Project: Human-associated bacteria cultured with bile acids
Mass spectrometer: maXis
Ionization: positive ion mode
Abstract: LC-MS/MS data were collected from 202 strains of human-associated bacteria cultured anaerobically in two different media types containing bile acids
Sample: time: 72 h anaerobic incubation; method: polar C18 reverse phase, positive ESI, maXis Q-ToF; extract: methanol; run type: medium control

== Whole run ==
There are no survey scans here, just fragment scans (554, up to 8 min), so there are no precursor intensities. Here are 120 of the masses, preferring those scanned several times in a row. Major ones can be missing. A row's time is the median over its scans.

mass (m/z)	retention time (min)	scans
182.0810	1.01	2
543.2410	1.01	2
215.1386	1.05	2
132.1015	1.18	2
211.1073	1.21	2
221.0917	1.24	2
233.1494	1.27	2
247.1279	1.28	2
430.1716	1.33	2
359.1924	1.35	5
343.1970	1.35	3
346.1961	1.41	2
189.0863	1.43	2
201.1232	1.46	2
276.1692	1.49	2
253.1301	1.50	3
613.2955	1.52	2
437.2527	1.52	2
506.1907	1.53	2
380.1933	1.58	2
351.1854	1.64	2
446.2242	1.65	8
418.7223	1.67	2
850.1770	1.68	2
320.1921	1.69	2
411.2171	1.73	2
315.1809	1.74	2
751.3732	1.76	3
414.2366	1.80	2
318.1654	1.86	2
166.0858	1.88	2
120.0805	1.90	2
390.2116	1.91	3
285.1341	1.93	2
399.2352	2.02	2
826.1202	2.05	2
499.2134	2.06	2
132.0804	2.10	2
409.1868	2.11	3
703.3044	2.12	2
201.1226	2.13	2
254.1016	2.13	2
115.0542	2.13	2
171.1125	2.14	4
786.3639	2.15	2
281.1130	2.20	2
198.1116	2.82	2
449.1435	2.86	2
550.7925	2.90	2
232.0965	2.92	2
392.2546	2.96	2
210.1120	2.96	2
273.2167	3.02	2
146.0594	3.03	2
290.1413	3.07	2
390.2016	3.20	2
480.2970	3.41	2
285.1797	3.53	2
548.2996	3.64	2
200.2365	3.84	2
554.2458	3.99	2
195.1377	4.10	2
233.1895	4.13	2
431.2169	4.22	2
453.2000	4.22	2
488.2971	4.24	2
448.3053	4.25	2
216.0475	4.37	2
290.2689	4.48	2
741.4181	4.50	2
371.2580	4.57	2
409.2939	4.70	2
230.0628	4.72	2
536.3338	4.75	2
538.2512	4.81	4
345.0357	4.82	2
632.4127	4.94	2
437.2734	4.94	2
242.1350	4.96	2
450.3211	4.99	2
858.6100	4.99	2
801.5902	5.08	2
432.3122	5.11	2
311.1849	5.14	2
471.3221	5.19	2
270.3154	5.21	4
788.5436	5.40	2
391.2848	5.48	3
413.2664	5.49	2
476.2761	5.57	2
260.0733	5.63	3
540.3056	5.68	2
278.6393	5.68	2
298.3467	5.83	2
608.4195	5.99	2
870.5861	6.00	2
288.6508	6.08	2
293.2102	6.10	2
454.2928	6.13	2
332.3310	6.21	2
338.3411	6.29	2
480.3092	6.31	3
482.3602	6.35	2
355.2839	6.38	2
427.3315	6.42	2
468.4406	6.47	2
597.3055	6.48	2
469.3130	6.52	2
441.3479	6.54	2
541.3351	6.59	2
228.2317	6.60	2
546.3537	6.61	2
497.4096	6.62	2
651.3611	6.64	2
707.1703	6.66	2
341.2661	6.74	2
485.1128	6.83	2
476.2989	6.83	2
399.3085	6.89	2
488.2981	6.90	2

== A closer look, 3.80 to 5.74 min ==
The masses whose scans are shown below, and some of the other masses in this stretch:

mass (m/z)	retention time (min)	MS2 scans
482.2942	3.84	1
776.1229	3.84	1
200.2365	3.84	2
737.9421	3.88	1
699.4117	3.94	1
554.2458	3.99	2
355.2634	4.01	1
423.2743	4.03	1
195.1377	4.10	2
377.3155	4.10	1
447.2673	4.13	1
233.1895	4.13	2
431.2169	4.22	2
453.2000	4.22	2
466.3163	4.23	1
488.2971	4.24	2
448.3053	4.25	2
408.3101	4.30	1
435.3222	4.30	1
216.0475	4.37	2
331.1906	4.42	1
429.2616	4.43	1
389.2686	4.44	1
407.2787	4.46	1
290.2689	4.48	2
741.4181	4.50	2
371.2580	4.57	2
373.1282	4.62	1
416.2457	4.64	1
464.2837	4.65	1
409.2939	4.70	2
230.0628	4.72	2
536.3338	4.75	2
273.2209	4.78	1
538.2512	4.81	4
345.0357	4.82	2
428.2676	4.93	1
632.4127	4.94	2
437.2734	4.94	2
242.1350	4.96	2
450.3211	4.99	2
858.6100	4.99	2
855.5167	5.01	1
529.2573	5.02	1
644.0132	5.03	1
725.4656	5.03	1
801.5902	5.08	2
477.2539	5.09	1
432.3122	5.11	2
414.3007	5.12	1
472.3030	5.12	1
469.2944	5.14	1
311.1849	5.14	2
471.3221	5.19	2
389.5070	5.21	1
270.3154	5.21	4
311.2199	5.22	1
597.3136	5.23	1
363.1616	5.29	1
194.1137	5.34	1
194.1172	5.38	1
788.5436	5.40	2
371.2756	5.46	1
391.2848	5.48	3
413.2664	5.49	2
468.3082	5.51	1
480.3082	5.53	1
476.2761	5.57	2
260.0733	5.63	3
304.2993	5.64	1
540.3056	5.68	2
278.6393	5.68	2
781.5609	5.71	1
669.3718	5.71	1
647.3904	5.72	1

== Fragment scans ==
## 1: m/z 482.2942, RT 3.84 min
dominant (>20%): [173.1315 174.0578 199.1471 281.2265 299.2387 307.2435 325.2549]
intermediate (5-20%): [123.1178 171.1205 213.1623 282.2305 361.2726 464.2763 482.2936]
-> Fragments with one fitting formula: 173.1315 C13H17+. Formula candidates: C26H44NO5S+, score 0.27. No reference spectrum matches.

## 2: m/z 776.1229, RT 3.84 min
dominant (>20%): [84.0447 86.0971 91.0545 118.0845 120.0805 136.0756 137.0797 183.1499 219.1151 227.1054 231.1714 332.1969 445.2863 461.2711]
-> Fragments with one fitting formula: 136.0756 C8H10NO+, 120.0805 C8H10N+, 91.0545 C7H7+, 84.0447 C4H6NO+. Possible markers: 136.0756 (tyrosine immonium), 120.0805 (phenylalanine immonium), 91.0545 (benzyl or tropylium). No formula scored well. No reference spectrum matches.

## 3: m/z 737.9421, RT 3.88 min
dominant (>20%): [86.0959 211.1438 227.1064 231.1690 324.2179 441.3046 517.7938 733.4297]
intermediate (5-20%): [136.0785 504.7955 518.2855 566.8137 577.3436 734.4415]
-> Fragments with one fitting formula: 86.0959 C5H12N+. Possible markers: 86.0959 (leucine or isoleucine immonium). No formula scored well. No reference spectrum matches.

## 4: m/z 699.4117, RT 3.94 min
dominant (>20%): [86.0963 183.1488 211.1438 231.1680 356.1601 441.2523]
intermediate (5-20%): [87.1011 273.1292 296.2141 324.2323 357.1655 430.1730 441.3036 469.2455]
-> Fragments with one fitting formula: 86.0963 C5H12N+. Possible markers: 86.0963 (leucine or isoleucine immonium). No formula scored well. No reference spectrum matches.

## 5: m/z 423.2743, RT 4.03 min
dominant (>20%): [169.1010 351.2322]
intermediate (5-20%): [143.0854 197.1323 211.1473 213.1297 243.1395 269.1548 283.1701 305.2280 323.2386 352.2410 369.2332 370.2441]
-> Likely formula C24H38O6 ([M+H]+, ion C24H39O6+). (p = 0.77). Class: Steroids and steroid derivatives.
Annotated peaks: 351.2322 = C24H31O2+; 211.1473 = C16H19+; 197.1323 = C15H17+; 169.1010 = C13H13+; 143.0854 = C11H11+

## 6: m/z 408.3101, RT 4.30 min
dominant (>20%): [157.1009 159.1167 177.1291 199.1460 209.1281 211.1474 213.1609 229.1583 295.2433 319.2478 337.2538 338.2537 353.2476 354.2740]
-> Tentative composition C24H42NO4+.

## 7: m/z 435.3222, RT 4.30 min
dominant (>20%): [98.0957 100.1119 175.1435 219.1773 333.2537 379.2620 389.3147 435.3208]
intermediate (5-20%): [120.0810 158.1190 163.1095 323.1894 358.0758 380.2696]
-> Fragments with one fitting formula: 120.0810 C8H10N+, 100.1119 C6H14N+, 98.0957 C6H12N+. No formula scored well. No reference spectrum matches.

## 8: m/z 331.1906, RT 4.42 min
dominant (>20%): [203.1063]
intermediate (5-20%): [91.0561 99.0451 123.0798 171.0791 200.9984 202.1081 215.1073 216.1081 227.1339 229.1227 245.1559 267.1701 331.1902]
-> Likely formula C20H26O4 ([M+H]+, ion C20H27O4+). (p = 0.77).
Annotated peaks: 331.1902 = precursor; 229.1227 = C15H17O2+; 203.1063 = C13H15O2+; 171.0791 = C12H11O+; 123.0798 = C8H11O+

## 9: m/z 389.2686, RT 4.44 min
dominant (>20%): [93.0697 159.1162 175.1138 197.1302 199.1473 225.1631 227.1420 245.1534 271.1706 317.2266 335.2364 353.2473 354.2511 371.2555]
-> Ion formula C24H37O4+; adduct and structure open. (p = 1.00). Class: Steroids and steroid derivatives.
Annotated peaks: 353.2473 = C24H33O2+ loss of 2 H2O; 335.2364 = C24H31O+ loss of 3 H2O; 317.2266 = C24H29+; 245.1534 = C16H21O2+; 227.1420 = C16H19O+; 225.1631 = C17H21+; 199.1473 = C15H19+; 159.1162 = C12H15+; 93.0697 = C7H9+

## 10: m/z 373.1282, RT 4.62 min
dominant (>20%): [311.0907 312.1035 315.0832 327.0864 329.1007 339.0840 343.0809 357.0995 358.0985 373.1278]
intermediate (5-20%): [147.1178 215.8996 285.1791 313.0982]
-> [M+H]+ of C20H20O7; a weak lead is Sinensetin, COc1ccc(-c2cc(=O)c3c(OC)c(OC)c(OC)cc3o2)cc1OC or something close to it.

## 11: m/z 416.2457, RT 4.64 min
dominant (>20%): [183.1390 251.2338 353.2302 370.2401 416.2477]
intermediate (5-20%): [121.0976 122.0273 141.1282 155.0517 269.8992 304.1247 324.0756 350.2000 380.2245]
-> Losses from the precursor: 2 H2O to 380.2245, CH2O2 to 370.2401. No formula scored well. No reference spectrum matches.

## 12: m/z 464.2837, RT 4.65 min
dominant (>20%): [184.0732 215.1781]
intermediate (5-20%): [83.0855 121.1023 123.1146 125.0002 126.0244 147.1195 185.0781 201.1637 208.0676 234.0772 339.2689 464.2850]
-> Fragments with one fitting formula: 83.0855 C6H11+. No formula scored well. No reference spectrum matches.

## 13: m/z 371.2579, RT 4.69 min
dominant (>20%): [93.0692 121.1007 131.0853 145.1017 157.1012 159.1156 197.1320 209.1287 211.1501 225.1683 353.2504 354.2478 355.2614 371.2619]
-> Ion formula C24H35O3+; adduct and structure open.

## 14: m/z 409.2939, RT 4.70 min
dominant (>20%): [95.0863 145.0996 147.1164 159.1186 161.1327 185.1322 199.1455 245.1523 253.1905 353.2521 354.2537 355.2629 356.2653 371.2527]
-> Ion formula C24H41O5+; adduct and structure open. Much of the strong signal is not assigned to this ion.

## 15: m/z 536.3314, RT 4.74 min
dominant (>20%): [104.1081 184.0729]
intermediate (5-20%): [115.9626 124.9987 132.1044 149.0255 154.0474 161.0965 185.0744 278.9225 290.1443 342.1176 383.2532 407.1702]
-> Tentatively the lipid PC 18:1 (C26H50NO8P, [M+H]+). This scan alone may not settle the call. (p = 0.65).
Annotated peaks: 383.2532 = C18H40O6P+; 184.0729 = C5H15NO4P+; 161.0965 = C11H13O+; 124.9987 = C2H6O4P+

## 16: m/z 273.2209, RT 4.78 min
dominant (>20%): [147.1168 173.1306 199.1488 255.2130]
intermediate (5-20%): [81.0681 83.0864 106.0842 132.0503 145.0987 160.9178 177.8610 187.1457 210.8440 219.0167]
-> Ion formula C19H29O+; adduct and structure open. Much of the strong signal is not assigned to this ion.

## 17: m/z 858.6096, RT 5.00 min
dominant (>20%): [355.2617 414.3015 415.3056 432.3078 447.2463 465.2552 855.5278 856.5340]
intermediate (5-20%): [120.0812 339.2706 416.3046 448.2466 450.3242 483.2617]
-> Tentative composition C50H84NO10+. This ion alone may not settle the call.

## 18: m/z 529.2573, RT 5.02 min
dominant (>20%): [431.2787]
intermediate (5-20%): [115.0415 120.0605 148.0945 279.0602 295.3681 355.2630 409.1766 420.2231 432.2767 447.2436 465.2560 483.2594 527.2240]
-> Losses from the precursor: H3PO4 to 431.2787. No formula scored well. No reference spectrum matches.

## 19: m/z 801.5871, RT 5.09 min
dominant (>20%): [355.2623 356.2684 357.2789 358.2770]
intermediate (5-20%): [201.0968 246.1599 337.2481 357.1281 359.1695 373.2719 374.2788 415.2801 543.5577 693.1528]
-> Tentative composition C48H81O9+. (p = 0.54).
Annotated peaks: 373.2719 = C24H37O3+; 359.1695 = C17H27O8+; 357.2789 = C24H37O2+; 355.2623 = C24H35O2+

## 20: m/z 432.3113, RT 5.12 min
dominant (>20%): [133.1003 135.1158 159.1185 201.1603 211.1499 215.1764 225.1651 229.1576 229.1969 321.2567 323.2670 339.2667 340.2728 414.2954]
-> Ion formula C26H42NO4+; adduct and structure open.

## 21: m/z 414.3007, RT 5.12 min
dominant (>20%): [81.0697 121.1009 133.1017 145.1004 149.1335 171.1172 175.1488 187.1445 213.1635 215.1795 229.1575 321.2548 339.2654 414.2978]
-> Ion formula C26H40NO3+; adduct and structure open. (p = 1.00). Class: Steroids and steroid derivatives.
Annotated peaks: 414.2978 = precursor; 229.1575 = C16H21O+; 215.1795 = C16H23+; 213.1635 = C16H21+; 171.1172 = C13H15+; 145.1004 = C11H13+; 133.1017 = C10H13+; 121.1009 = C9H13+; 81.0697 = C6H9+

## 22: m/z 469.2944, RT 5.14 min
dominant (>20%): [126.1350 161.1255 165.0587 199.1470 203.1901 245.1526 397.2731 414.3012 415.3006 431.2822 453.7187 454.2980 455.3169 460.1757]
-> Tentative composition C29H41O5+. Much of the strong signal is not assigned to this ion.

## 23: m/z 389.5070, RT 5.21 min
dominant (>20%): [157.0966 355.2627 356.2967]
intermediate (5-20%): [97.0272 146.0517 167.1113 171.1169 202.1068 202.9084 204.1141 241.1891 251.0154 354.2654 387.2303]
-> Fragments with one fitting formula: 171.1169 C13H15+, 157.0966 C7H13N2O2+. No formula scored well. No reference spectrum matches.

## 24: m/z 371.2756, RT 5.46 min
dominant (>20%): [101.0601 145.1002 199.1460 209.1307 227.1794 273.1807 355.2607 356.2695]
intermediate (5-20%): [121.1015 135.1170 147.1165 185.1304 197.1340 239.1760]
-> Fragments with one fitting formula: 147.1165 C11H15+, 145.1002 C11H13+, 135.1170 C10H15+, 121.1015 C9H13+, 101.0601 C5H9O2+. No formula scored well. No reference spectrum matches.

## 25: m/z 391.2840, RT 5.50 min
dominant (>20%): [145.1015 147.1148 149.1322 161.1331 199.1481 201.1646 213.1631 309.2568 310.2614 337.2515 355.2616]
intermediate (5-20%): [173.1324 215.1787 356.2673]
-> Level 2: 12-Ketolithocholic acid | C24H38O4 | [M+H]+ | CC(CCC(=O)O)C1CCC2C3CCC4CC(O)CCC4(C)C3CC(=O)C12C. Belongs to Steroids and steroid derivatives.
Annotated peaks: 355.2616 = C24H35O2+ loss of 2 H2O; 337.2515 = C24H33O+ loss of 3 H2O; 309.2568 = C23H33+; 215.1787 = C16H23+; 213.1631 = C16H21+; 199.1481 = C15H19+; 173.1324 = C13H17+; 161.1331 = C12H17+; 149.1322 = C11H17+; 145.1015 = C11H13+

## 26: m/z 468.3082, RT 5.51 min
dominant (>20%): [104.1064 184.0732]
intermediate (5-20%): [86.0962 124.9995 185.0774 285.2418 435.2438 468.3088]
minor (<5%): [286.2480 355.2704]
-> Level 3: LPC 14:0 | C22H46NO7P | [M+H]+.
Annotated peaks: 468.3088 = precursor; 285.2418 = C17H33O3+; 184.0732 = C5H15NO4P+; 124.9995 = C2H6O4P+; 104.1064 = C5H14NO+; 86.0962 = C5H12N+

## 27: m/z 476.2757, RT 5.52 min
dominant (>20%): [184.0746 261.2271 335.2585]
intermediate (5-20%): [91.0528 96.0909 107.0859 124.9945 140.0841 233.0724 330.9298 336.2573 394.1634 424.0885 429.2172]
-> Tentative composition C23H43NO7P+. (p = 0.59).
Annotated peaks: 335.2585 = C21H35O3+; 184.0746 = C12H10NO+; 107.0859 = C8H11+

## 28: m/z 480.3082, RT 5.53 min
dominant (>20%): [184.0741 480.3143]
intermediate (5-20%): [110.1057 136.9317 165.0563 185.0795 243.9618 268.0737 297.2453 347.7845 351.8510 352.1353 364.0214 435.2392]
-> Tentative composition C23H47NO7P+.

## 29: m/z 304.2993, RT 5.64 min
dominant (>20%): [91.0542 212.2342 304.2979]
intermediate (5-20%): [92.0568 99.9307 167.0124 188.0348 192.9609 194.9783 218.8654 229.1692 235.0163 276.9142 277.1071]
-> Ion formula C21H38N+; adduct and structure open. (p = 0.99). Class: Benzene and substituted derivatives.
Annotated peaks: 304.2979 = precursor; 91.0542 = C7H7+

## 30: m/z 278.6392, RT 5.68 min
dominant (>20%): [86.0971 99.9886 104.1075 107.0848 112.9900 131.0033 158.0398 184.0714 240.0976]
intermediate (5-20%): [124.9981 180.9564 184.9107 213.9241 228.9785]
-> No formula scored well. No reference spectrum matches.

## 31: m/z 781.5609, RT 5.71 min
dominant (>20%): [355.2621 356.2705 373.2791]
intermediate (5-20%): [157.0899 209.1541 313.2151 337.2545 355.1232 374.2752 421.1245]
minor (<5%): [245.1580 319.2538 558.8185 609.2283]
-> Ion formula C48H77O8+; adduct and structure open. (p = 0.99). Class: Steroids and steroid derivatives.
Annotated peaks: 356.2705 = C24H36O2+•; 355.2621 = C24H35O2+; 313.2151 = C21H29O2+

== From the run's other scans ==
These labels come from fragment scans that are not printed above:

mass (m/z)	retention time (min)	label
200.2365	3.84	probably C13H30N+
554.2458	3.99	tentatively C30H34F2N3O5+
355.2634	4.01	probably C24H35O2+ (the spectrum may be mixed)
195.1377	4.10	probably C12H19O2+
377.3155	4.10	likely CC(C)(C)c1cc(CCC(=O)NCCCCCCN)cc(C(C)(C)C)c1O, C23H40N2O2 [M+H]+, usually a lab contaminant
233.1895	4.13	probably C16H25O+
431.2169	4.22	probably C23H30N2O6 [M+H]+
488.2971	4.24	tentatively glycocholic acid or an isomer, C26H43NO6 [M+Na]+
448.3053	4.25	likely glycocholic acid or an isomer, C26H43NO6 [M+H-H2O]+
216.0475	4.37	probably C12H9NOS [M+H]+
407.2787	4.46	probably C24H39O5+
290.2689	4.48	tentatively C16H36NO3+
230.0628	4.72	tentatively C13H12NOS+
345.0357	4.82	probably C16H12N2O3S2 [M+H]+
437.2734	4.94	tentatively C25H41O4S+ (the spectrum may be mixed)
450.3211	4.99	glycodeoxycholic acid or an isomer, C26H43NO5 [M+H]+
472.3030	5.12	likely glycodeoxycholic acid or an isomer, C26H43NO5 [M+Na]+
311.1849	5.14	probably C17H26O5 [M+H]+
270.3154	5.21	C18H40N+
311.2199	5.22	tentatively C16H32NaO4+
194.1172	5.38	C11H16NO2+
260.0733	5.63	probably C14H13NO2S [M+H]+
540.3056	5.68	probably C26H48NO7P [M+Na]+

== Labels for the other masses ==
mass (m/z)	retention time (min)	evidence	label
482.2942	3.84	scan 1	unknown
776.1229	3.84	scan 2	unknown
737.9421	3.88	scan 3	unknown
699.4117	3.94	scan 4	unknown
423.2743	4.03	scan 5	probably C24H38O6 [M+H]+
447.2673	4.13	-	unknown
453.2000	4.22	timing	probably [M+Na]+ of the molecule that gives 431.2169 (C23H30N2O6)
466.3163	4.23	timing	probably [M+H]+ of the molecule that gives 488.2971 (tentatively glycocholic acid or an isomer)
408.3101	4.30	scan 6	tentatively C24H42NO4+
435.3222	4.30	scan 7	unknown
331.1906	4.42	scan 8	probably C20H26O4 [M+H]+
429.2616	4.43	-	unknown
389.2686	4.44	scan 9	C24H37O4+
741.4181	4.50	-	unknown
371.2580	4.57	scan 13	probably C24H35O3+
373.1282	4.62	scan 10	tentatively Sinensetin or an isomer, C20H20O7 [M+H]+
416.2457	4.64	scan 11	unknown
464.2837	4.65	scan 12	unknown
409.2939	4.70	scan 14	probably C24H41O5+ (the spectrum may be mixed)
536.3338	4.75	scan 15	tentatively PC 18:1, C26H50NO8P [M+H]+
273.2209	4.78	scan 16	probably C19H29O+ (the spectrum may be mixed)
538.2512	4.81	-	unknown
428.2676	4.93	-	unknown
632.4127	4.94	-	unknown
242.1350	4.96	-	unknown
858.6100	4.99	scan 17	tentatively C50H84NO10+
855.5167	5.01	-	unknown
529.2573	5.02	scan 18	unknown
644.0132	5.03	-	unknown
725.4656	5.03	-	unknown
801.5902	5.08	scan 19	tentatively C48H81O9+
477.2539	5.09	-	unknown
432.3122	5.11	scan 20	probably C26H42NO4+
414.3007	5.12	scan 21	C26H40NO3+
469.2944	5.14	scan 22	tentatively C29H41O5+ (the spectrum may be mixed)
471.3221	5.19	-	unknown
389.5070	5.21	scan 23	unknown
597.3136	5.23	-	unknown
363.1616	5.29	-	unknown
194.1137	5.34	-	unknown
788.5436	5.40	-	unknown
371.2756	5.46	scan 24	unknown
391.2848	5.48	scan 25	putatively 12-Ketolithocholic acid, C24H38O4 [M+H]+
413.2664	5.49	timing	probably [M+Na]+ of the molecule that gives 391.2848 (putatively 12-Ketolithocholic acid)
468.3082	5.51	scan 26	LPC 14:0, C22H46NO7P [M+H]+
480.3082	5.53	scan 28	tentatively C23H47NO7P+
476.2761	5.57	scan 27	tentatively C23H43NO7P+
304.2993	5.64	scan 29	C21H38N+
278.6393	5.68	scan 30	unknown
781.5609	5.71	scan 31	C48H77O8+
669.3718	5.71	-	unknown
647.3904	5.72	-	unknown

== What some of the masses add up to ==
- At 4.22 min, 2 masses probably come from one molecule, C23H30N2O6: 431.2169 [M+H]+ and 453.2000 [M+Na]+.
- At 4.24 min, 2 masses probably come from one molecule, tentatively glycocholic acid or an isomer (C26H43NO6): 488.2971 [M+Na]+ and 466.3163 [M+H]+.
- At 5.48 min, 2 masses probably come from one molecule, putatively 12-Ketolithocholic acid (C24H38O4): 391.2848 [M+H]+ and 413.2664 [M+Na]+.